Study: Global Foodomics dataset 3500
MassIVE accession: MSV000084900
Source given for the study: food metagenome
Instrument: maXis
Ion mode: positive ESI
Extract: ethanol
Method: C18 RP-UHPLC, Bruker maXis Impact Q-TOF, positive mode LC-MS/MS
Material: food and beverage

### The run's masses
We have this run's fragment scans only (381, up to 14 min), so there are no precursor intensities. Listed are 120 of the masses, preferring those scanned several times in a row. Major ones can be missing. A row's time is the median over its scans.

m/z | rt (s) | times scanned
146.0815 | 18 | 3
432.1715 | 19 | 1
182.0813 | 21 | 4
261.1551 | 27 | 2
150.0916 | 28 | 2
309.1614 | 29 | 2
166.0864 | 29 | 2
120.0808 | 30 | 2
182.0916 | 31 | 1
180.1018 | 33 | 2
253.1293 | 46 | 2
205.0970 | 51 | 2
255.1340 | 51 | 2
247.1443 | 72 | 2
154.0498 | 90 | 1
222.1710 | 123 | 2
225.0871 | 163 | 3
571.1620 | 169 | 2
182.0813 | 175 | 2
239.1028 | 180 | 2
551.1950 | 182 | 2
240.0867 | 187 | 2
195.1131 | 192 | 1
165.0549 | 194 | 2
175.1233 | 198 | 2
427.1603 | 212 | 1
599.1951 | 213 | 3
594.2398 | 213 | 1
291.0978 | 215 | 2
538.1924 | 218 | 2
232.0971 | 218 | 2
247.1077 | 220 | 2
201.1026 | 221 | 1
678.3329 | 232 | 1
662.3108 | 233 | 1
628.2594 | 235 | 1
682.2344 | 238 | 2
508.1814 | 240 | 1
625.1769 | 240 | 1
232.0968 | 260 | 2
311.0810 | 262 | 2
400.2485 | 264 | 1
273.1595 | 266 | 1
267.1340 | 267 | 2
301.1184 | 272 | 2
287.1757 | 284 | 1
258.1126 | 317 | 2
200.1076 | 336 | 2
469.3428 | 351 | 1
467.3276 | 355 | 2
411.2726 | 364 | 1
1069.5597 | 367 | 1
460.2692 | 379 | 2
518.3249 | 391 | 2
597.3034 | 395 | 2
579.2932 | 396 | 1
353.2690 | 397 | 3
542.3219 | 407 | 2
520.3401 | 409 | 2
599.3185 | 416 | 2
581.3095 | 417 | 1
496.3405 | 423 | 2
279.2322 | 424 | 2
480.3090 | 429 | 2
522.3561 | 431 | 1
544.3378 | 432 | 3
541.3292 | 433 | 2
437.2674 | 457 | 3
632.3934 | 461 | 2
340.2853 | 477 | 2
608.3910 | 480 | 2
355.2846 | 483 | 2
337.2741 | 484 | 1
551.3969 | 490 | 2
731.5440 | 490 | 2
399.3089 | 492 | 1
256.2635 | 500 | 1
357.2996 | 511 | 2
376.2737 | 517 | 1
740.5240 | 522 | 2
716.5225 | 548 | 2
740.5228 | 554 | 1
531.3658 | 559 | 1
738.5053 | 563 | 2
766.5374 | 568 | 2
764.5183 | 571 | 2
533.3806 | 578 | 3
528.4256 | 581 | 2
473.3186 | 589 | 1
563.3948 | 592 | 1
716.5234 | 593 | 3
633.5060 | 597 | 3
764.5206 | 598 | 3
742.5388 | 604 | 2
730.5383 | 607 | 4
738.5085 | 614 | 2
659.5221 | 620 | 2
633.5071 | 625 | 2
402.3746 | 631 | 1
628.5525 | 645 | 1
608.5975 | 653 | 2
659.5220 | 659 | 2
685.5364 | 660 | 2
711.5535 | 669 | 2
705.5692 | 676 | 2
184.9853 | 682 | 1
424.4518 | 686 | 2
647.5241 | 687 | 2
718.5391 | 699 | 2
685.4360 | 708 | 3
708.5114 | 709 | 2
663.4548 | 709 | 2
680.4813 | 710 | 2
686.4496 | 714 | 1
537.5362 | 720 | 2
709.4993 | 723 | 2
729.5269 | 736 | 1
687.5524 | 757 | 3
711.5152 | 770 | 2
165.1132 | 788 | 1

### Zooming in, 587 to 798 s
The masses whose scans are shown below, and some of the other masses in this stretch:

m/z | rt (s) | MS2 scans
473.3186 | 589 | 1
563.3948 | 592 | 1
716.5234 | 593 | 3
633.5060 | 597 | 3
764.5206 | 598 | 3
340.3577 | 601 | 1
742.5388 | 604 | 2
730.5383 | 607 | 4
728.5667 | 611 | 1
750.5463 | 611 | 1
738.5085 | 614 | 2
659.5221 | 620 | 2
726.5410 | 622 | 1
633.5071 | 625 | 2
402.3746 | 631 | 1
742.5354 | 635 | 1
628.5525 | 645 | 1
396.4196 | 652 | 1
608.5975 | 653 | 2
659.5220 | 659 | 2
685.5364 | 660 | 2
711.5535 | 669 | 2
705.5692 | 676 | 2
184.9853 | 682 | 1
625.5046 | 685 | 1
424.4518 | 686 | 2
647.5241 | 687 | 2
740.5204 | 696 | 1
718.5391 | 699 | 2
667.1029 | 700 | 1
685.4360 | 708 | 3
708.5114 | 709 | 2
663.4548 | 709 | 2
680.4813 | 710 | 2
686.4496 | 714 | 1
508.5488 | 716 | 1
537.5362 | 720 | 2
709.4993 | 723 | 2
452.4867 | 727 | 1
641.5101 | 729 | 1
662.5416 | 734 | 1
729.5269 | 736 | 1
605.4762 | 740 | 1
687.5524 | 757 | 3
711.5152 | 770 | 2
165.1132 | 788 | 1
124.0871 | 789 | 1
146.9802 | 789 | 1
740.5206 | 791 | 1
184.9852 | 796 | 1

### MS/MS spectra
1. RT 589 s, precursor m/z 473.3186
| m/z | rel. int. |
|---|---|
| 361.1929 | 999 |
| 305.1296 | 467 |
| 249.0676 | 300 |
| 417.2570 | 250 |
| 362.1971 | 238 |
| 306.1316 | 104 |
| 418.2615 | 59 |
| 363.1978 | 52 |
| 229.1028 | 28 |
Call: Ion C29H46O3P+, likely [M+H]+ of C29H45O3P; structure open. Confidence 0.94. Likely class: Benzene and substituted derivatives.
Peaks: 249.0676 = C13H14O3P+; 305.1296 = C17H22O3P+; 361.1929 = C21H30O3P+; 417.2570 = C25H38O3P+ loss of C4H8
Structure candidates for C29H45O3P [M+H]+, most likely first: CC(C)(C)c1ccc(OP(C)(=O)Oc2ccc(C(C)(C)C)cc2C(C)(C)C)c(C(C)(C)C)c1 0.25; bis(2,4-ditert-butylphenyl) methyl phosphite, COP(Oc1ccc(C(C)(C)C)cc1C(C)(C)C)Oc1ccc(C(C)(C)C)cc1C(C)(C)C 0.14; Cc1cc(C(C)(C)C)c(OP(O)Oc2ccc(C(C)(C)C)cc2C(C)(C)C)c(C(C)(C)C)c1 0.11; none of these 0.50

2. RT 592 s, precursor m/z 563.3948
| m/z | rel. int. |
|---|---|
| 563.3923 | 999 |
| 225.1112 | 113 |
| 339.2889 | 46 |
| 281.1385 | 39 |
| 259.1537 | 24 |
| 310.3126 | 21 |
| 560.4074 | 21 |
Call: Ion C31H56NaO7+, likely [M+Na]+ of C31H56O7; structure open.

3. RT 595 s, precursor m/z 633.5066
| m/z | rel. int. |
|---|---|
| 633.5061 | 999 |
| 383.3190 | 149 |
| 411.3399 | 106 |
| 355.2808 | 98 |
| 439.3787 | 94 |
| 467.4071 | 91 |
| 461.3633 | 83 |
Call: The ion is C37H70NaO6+. A better scan would help confirm this.

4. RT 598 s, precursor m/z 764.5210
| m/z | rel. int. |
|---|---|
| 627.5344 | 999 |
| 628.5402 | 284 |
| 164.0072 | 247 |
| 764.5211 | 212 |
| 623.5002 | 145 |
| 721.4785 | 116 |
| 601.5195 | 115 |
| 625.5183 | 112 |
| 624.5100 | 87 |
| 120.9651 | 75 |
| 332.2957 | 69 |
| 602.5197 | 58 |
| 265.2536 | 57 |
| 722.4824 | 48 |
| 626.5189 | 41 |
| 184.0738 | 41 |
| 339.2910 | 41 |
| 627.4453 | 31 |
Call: Likely the lipid PE 36:3 (C41H76NO8P, [M+Na]+). This ion alone may not settle the call. Confidence 0.80.
Peaks: 265.2536 = C18H33O+; 332.2957 = C22H38NO+; 339.2910 = C21H39O3+; 623.5002 = C39H68NaO4+; 624.5100 = C35H72NNaO4P+; 627.5344 = C39H72NaO4+; 721.4785 = C39H71NaO8P+ loss of C2H5N; 764.5211 = C41H76NNaO8P+ (precursor)

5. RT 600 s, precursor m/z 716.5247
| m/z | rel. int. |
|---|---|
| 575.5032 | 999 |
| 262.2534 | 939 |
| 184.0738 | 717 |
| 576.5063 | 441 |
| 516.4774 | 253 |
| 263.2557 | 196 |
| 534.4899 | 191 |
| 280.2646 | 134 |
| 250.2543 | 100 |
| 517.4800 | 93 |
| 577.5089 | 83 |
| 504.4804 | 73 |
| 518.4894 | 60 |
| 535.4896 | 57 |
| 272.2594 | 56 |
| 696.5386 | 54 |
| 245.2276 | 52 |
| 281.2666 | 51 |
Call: Ion formula probably C39H75NO8P+. A better scan would help confirm this. Confidence 0.85.
Peaks: 184.0738 = C5H15NO4P+; 245.2276 = C18H29+; 250.2543 = C17H32N+; 262.2534 = C18H32N+; 272.2594 = C16H34NO2+; 280.2646 = C18H34NO+; 504.4804 = C33H62NO2+; 516.4774 = C34H62NO2+; 534.4899 = C34H64NO3+; 535.4896 = C38H63O+; 575.5032 = C37H67O4+

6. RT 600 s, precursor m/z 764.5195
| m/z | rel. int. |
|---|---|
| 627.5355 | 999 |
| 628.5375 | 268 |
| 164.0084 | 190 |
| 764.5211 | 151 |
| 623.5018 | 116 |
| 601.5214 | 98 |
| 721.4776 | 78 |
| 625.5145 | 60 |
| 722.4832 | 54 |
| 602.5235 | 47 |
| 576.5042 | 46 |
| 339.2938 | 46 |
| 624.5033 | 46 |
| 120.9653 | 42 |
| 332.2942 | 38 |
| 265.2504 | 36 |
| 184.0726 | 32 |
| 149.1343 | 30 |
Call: Ion C41H76NNaO8P+, likely [M+Na]+ of C41H76NO8P; structure open. Confidence 0.88. Likely class: Glycerophospholipids.
Peaks: 164.0084 = C2H8NNaO4P+; 601.5214 = C39H69O4+; 623.5018 = C39H68NaO4+; 721.4776 = C39H71NaO8P+ loss of C2H5N; 764.5211 = C41H76NNaO8P+ (precursor)

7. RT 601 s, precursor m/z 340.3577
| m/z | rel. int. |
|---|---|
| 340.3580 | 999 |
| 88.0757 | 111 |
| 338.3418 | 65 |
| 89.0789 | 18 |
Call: The ion is C22H46NO+. Confidence 0.99.
Peaks: 88.0757 = C4H10NO+; 340.3580 = C22H46NO+ (precursor)
Structure candidates for C22H45NO [M+H]+, most likely first: Docosanamide, CCCCCCCCCCCCCCCCCCCCCC(N)=O 0.12; 4-octadecylmorpholine, CCCCCCCCCCCCCCCCCCN1CCOCC1 0.03; none of these 0.85

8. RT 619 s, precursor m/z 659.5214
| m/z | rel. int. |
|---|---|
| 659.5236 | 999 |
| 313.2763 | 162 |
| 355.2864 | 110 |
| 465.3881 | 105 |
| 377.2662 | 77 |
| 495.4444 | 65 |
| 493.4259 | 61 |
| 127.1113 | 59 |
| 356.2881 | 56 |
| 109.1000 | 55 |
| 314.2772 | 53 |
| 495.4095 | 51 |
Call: The ion is C39H72NaO6+. A better scan would help confirm this.

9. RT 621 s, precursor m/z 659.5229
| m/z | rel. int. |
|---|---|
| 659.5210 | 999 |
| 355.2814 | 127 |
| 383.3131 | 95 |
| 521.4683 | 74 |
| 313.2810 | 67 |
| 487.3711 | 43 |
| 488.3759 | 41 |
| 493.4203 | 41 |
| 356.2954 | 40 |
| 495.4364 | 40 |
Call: Ion C39H72NaO6+, likely [M+Na]+ of C39H72O6; structure open. A better scan would help confirm this. Confidence 0.87.
Peaks: 355.2814 = C19H40NaO4+; 383.3131 = C21H44NaO4+; 521.4683 = C35H62NaO+; 659.5210 = C39H72NaO6+ (precursor)

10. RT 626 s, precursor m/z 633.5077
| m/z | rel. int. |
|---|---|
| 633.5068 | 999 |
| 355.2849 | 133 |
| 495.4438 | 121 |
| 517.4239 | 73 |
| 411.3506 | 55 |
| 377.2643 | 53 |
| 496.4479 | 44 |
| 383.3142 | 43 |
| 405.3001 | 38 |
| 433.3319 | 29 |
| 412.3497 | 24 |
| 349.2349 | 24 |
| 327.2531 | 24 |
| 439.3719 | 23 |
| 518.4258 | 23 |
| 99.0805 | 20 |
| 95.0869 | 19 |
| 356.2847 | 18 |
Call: Ion C37H70NaO6+, likely [M+Na]+ of C37H70O6; structure open.

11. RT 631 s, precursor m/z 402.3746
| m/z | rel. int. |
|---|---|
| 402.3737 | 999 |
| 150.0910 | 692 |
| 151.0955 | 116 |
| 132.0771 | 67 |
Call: Ion C27H48NO+, likely [M+H]+ of C27H47NO; structure open. A better scan would help confirm this. Confidence 0.72.
Peaks: 150.0910 = C9H12NO+; 402.3737 = C27H48NO+ (precursor)
Structure candidates for C27H47NO [M+H]+, most likely first: N-octadecyl-3-phenylpropanamide, CCCCCCCCCCCCCCCCCCNC(=O)CCc1ccccc1 0.13; CCCCCCCCCCCCCCCCCCNC(=O)c1ccc(CC)cc1 (in silico) 0.08; none of these 0.79

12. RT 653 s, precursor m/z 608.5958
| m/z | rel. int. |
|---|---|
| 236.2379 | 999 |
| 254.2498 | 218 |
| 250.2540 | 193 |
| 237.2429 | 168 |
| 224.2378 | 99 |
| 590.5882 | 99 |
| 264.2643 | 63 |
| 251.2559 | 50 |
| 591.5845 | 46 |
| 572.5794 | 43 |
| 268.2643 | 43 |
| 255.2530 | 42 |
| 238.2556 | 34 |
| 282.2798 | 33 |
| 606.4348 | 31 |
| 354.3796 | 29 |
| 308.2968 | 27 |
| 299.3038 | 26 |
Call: Tentatively the lipid Cer 39:1;O2 (C39H77NO3, [M+H]+). Confidence 0.66.
Peaks: 224.2378 = C15H30N+; 236.2379 = C16H30N+; 250.2540 = C17H32N+; 268.2643 = C17H34NO+; 572.5794 = C39H74NO+ loss of 2 H2O; 590.5882 = C39H76NO2+ loss of H2O

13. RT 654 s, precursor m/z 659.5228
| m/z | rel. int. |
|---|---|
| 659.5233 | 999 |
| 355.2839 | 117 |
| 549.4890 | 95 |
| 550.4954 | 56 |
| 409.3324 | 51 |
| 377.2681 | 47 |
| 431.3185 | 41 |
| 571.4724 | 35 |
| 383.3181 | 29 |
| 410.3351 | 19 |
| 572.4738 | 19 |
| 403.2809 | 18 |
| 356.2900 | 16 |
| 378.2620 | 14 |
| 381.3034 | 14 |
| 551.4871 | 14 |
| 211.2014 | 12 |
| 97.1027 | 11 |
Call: Ion formula probably C39H72NaO6+.
Peaks: 409.3324 = C25H45O4+; 549.4890 = C35H65O4+; 659.5233 = C39H72NaO6+ (precursor)

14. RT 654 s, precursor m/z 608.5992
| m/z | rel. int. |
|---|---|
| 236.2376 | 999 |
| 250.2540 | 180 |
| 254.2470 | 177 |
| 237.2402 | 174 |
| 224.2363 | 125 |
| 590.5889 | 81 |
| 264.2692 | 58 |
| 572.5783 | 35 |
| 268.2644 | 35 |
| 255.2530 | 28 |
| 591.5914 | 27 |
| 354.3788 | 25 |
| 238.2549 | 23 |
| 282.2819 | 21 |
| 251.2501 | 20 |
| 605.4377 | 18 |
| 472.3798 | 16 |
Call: Tentatively the lipid Cer 39:1;O2 (C39H77NO3, [M+H]+). Confidence 0.66.
Peaks: 236.2376 = C16H30N+; 250.2540 = C17H32N+; 264.2692 = C18H34N+; 590.5889 = C39H76NO2+ loss of H2O

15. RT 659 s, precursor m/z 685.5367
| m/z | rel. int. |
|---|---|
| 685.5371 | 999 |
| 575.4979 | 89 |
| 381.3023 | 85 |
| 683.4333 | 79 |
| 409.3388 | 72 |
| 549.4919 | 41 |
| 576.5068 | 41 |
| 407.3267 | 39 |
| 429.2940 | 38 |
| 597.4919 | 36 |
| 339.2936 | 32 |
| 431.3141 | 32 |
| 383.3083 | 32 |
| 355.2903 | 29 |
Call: Ion formula probably C41H74NaO6+. A better scan would help confirm this.

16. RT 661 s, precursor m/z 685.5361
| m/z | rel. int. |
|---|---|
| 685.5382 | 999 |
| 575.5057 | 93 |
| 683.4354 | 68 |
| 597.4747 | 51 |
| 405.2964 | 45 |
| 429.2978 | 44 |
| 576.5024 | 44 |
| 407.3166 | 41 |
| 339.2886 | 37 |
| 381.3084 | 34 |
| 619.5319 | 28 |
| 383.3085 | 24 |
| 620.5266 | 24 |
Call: The ion is C41H74NaO6+. A better scan would help confirm this.

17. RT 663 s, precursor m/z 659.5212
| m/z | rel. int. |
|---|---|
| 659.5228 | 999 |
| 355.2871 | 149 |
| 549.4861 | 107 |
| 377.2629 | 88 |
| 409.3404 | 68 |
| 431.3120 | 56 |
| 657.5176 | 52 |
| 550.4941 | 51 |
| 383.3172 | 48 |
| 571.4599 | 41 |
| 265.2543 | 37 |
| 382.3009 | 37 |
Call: Ion formula probably C39H72NaO6+. A better scan would help confirm this.

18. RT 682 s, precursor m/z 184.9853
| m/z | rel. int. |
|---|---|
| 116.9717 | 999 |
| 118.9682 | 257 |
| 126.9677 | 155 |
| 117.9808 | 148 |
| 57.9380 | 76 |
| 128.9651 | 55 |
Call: Likely inorganic or metal-containing ion. Confidence 0.80.

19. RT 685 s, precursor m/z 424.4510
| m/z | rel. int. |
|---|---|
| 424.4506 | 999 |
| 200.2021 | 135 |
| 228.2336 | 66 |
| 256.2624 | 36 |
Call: Ion formula probably C28H58NO+. Confidence 0.82.
Peaks: 200.2021 = C12H26NO+; 424.4506 = C28H58NO+ (precursor)
Structure candidates for C28H57NO [M+H]+, most likely first: N-hexadecyldodecanamide, CCCCCCCCCCCCCCCCNC(=O)CCCCCCCCCCC 0.33; N-tetradecyltetradecanamide, CCCCCCCCCCCCCCNC(=O)CCCCCCCCCCCCC 0.08; none of these 0.59

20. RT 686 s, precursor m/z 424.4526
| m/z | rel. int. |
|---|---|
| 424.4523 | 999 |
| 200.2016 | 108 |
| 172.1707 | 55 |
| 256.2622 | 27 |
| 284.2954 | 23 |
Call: Ion formula probably C28H58NO+. A better scan would help confirm this. Confidence 0.79.
Peaks: 172.1707 = C10H22NO+; 200.2016 = C12H26NO+; 284.2954 = C18H38NO+; 424.4523 = C28H58NO+ (precursor)
Structure candidates for C28H57NO [M+H]+, most likely first: N-hexadecyldodecanamide, CCCCCCCCCCCCCCCCNC(=O)CCCCCCCCCCC 0.25; 2-(3-tert-butyl-2-methylundecan-2-yl)oxy-N-decylethanimine, CCCCCCCCCCN=CCOC(C)(C)C(CCCCCCCC)C(C)(C)C 0.03; N-dodecylhexadecanamide, CCCCCCCCCCCCCCCC(=O)NCCCCCCCCCCCC 0.03; none of these 0.69

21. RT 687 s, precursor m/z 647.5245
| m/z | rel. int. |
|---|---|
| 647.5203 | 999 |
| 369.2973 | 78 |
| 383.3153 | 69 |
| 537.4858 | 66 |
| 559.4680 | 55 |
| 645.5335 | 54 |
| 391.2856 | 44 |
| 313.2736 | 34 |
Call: Ion formula probably C38H72NaO6+. A better scan would help confirm this. Confidence 0.68.
Peaks: 313.2736 = C19H37O3+; 369.2973 = C20H42NaO4+; 537.4858 = C32H66NaO4+; 647.5203 = C38H72NaO6+ (precursor)

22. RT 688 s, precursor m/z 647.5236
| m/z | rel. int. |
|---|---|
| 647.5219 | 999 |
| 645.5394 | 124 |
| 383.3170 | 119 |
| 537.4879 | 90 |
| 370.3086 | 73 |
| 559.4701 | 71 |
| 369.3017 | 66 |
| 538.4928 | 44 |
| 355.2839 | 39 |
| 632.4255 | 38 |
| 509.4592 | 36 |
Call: The ion is C38H72NaO6+. Confidence 0.96. Likely class: Glycerolipids.
Peaks: 369.3017 = C22H41O4+; 383.3170 = C23H43O4+; 509.4592 = C32H61O4+; 559.4701 = C34H64NaO4+ loss of C4H8O2; 647.5219 = C38H72NaO6+ (precursor)

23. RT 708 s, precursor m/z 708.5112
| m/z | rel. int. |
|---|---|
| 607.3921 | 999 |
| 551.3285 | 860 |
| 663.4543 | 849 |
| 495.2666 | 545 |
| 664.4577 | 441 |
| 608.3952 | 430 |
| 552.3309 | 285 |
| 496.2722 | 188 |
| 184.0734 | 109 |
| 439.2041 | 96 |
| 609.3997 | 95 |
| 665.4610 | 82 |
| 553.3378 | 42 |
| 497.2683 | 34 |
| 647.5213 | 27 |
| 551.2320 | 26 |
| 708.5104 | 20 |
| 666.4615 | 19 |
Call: Mass differences fit C2H7N to 663.4543. Formula candidates: C37H76NO7P2+, score 0.12. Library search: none.

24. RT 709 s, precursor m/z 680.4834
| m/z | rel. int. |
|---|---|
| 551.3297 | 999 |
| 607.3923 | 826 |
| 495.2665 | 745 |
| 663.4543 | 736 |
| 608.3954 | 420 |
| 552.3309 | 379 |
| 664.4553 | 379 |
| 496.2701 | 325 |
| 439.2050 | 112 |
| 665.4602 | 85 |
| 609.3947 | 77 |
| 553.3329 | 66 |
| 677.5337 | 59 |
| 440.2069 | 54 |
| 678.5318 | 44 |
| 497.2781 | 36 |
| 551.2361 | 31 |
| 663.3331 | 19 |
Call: Likely Tris(2,4-di-tert-butylphenyl)phosphate, CC(C)(C)c1ccc(OP(=O)(Oc2ccc(C(C)(C)C)cc2C(C)(C)C)Oc2ccc(C(C)(C)C)cc2C(C)(C)C)c(C(C)(C)C)c1 (C42H63O4P, [M+NH4]+). Confidence 0.80.
Peaks: 439.2050 = C26H32O4P+; 495.2665 = C30H40O4P+; 551.3297 = C34H48O4P+; 607.3923 = C38H56O4P+ loss of C4H11N; 663.4543 = C42H64O4P+ loss of NH3
Structure candidates for C42H63O4P [M+NH4]+, most likely first: Tris(2,4-di-tert-butylphenyl)phosphate, CC(C)(C)c1ccc(OP(=O)(Oc2ccc(C(C)(C)C)cc2C(C)(C)C)Oc2ccc(C(C)(C)C)cc2C(C)(C)C)c(C(C)(C)C)c1 0.80; none of these 0.20

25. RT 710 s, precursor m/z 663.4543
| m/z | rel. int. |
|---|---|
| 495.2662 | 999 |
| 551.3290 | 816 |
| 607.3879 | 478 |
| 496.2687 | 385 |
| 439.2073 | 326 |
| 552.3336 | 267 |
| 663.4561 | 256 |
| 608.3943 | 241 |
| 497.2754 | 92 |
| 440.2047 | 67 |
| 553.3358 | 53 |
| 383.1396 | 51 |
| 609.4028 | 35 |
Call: Appears at about the same time as scan 24, and the two masses fit one molecule, C42H63O4P, as [M+NH4]+ there and [M+H]+ here. Putatively Tris(2,4-di-tert-butylphenyl)phosphate (C42H63O4P, [M+H]+): c1cc(C(C)(C)C)cc(C(C)(C)C)c1OP(=O)(Oc1ccc(C(C)(C)C)cc1C(C)(C)C)Oc1ccc(C(C)(C)C)cc1C(C)(C)C.
Peaks: 495.2662 = C30H40O4P+; 551.3290 = C34H48O4P+; 663.4561 = C42H64O4P+ (precursor)

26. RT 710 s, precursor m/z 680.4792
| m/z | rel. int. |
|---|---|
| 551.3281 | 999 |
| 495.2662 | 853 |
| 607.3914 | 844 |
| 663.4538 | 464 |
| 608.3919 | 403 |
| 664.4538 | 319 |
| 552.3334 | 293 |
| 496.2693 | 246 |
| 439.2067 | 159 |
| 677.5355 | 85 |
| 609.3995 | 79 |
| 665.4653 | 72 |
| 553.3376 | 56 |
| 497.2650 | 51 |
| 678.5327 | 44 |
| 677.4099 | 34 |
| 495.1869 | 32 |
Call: Likely Tris(2,4-di-tert-butylphenyl)phosphate, CC(C)(C)c1ccc(OP(=O)(Oc2ccc(C(C)(C)C)cc2C(C)(C)C)Oc2ccc(C(C)(C)C)cc2C(C)(C)C)c(C(C)(C)C)c1 (C42H63O4P, [M+NH4]+). Confidence 0.80.
Peaks: 495.2662 = C30H40O4P+; 551.3281 = C34H48O4P+; 607.3914 = C38H56O4P+ loss of C4H11N; 663.4538 = C42H64O4P+ loss of NH3
Structure candidates for C42H63O4P [M+NH4]+, most likely first: Tris(2,4-di-tert-butylphenyl)phosphate, CC(C)(C)c1ccc(OP(=O)(Oc2ccc(C(C)(C)C)cc2C(C)(C)C)Oc2ccc(C(C)(C)C)cc2C(C)(C)C)c(C(C)(C)C)c1 0.80; none of these 0.20

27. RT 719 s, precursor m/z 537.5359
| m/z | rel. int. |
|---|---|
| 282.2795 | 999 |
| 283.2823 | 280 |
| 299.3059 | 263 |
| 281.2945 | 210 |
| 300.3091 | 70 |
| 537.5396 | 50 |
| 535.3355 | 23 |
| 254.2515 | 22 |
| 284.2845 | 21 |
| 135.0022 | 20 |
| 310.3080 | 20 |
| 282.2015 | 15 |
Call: [M+H]+ of C34H68N2O2; a weak lead is N-[2-(hexadecanoylamino)ethyl]hexadecanamide, CCCCCCCCCCCCCCCC(=O)NCCNC(=O)CCCCCCCCCCCCCCC or something close to it. Confidence 0.68. Likely class: Fatty Acyls.
Peaks: 282.2795 = C18H36NO+; 299.3059 = C18H39N2O+; 537.5396 = C34H69N2O2+ (precursor)

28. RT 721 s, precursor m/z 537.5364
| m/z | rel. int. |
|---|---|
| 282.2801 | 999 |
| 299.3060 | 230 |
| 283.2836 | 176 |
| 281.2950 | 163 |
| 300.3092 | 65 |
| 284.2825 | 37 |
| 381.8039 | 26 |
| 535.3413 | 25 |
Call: [M+H]+ of C34H68N2O2; a weak lead is N-[2-(hexadecanoylamino)ethyl]hexadecanamide, CCCCCCCCCCCCCCCC(=O)NCCNC(=O)CCCCCCCCCCCCCCC or something close to it. Confidence 0.68. Likely class: Fatty Acyls.
Peaks: 281.2950 = C18H37N2+; 282.2801 = C18H36NO+; 299.3060 = C18H39N2O+

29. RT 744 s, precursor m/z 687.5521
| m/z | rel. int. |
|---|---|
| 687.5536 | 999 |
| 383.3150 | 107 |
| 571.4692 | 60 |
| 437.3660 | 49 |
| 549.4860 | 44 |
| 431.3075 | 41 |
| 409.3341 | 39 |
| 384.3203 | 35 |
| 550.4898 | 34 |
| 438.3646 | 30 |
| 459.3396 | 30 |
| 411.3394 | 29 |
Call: Ion formula probably C41H76NaO6+. A better scan would help confirm this.

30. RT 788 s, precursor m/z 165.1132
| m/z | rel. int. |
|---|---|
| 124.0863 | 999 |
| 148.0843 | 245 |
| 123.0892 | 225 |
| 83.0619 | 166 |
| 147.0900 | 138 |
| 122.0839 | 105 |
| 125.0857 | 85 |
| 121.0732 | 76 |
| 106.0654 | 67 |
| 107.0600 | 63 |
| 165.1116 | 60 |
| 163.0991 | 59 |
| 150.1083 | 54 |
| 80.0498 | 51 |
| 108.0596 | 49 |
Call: Ion formula probably C8H13N4+. This ion alone may not settle the call. Confidence 0.86.
Peaks: 80.0498 = C5H6N+ loss of C3H7N3; 106.0654 = C7H8N+ loss of CH5N3; 107.0600 = C6H7N2+ loss of C2H6N2; 122.0839 = C7H10N2+•; 124.0863 = C6H10N3+ loss of C2H3N

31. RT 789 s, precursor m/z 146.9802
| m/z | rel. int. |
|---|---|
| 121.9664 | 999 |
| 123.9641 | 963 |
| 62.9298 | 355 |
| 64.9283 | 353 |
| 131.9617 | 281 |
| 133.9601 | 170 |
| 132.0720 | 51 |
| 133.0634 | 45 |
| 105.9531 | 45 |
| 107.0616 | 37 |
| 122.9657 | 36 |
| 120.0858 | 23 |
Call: Likely inorganic or metal-containing ion. Confidence 0.80.

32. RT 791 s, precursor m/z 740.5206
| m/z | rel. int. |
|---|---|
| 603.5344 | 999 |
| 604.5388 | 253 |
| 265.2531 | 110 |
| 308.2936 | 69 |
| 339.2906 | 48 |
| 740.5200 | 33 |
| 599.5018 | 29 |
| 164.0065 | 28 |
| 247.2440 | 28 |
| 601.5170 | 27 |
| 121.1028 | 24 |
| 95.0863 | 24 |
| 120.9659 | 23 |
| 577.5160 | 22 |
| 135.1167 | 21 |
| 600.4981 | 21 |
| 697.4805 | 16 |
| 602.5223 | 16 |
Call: Ion formula probably C41H75NO8P+. Confidence 0.85. Likely class: Glycerophospholipids. A better scan would help confirm this.
Peaks: 265.2531 = C18H33O+; 339.2906 = C21H39O3+; 603.5344 = C39H71O4+; 740.5200 = C41H75NO8P+ (precursor)

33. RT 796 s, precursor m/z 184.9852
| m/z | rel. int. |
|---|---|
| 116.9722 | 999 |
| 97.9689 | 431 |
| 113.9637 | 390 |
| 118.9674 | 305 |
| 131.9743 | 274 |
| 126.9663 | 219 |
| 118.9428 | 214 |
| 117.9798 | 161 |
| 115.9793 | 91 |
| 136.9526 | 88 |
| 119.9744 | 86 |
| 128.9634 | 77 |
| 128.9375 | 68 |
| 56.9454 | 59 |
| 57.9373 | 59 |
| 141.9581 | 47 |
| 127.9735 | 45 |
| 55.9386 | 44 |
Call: Likely inorganic or metal-containing ion. A better scan would help confirm this. Confidence 0.68.

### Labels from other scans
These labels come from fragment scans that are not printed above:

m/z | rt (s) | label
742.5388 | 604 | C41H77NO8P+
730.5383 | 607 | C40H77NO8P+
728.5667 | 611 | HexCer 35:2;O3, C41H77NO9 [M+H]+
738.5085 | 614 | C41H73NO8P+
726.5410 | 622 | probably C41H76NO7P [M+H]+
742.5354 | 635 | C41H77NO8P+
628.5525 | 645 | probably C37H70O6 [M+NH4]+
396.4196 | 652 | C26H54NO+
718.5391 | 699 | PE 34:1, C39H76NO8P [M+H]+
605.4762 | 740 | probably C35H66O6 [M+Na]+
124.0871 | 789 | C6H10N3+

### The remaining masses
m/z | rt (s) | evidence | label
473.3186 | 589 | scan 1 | probably C29H45O3P [M+H]+
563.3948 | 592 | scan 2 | probably C31H56O7 [M+Na]+
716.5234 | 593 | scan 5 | tentatively C39H75NO8P+
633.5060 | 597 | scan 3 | probably C37H70NaO6+
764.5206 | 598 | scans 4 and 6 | likely PE 36:3, C41H76NO8P [M+Na]+
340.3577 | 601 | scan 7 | C22H46NO+
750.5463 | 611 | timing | probably [M+Na]+ of the molecule that gives 728.5667 (HexCer 35:2;O3)
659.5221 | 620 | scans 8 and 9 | probably C39H72O6 [M+Na]+
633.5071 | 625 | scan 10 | probably C37H70O6 [M+Na]+
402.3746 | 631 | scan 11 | probably C27H47NO [M+H]+
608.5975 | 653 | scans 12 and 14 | tentatively Cer 39:1;O2, C39H77NO3 [M+H]+
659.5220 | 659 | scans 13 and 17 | tentatively C39H72NaO6+
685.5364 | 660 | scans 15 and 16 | tentatively C41H74NaO6+
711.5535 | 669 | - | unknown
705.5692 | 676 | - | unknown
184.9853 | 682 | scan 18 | probably an inorganic or metal-containing ion
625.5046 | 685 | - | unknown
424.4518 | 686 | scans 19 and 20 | tentatively C28H58NO+
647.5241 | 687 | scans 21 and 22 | tentatively C38H72NaO6+
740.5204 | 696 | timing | probably [M+Na]+ of the molecule that gives 718.5391 (PE 34:1)
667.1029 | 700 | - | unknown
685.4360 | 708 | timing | probably [M+Na]+ of the molecule that gives 663.4548 (putatively Tris(2,4-di-tert-butylphenyl)phosphate), usually a lab contaminant
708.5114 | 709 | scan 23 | unknown
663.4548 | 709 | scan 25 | putatively Tris(2,4-di-tert-butylphenyl)phosphate, C42H63O4P [M+H]+, usually a lab contaminant
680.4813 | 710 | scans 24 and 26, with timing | probably [M+NH4]+ of the molecule that gives 663.4548 (putatively Tris(2,4-di-tert-butylphenyl)phosphate), usually a lab contaminant
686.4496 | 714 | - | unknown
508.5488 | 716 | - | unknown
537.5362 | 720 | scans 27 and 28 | tentatively N-[2-(hexadecanoylamino)ethyl]hexadecanamide or an isomer, C34H68N2O2 [M+H]+, usually a lab contaminant
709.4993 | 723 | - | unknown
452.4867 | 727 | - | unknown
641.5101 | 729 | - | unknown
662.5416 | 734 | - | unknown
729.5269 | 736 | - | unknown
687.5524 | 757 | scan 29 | tentatively C41H76NaO6+
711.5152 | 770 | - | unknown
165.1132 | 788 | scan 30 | tentatively C8H13N4+
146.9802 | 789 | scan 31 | probably an inorganic or metal-containing ion
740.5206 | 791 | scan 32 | tentatively C41H75NO8P+
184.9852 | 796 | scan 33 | probably an inorganic or metal-containing ion

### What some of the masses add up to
- At 611 s, 2 masses probably come from one molecule, HexCer 35:2;O3 (C41H77NO9): 728.5667 [M+H]+ and 750.5463 [M+Na]+.
- At 699 s, 2 masses probably come from one molecule, PE 34:1 (C39H76NO8P): 718.5391 [M+H]+ and 740.5204 [M+Na]+.
- At 709 s, 3 masses probably come from one molecule, putatively Tris(2,4-di-tert-butylphenyl)phosphate (C42H63O4P), usually a lab contaminant: 663.4548 [M+H]+, 685.4360 [M+Na]+ and 680.4813 [M+NH4]+.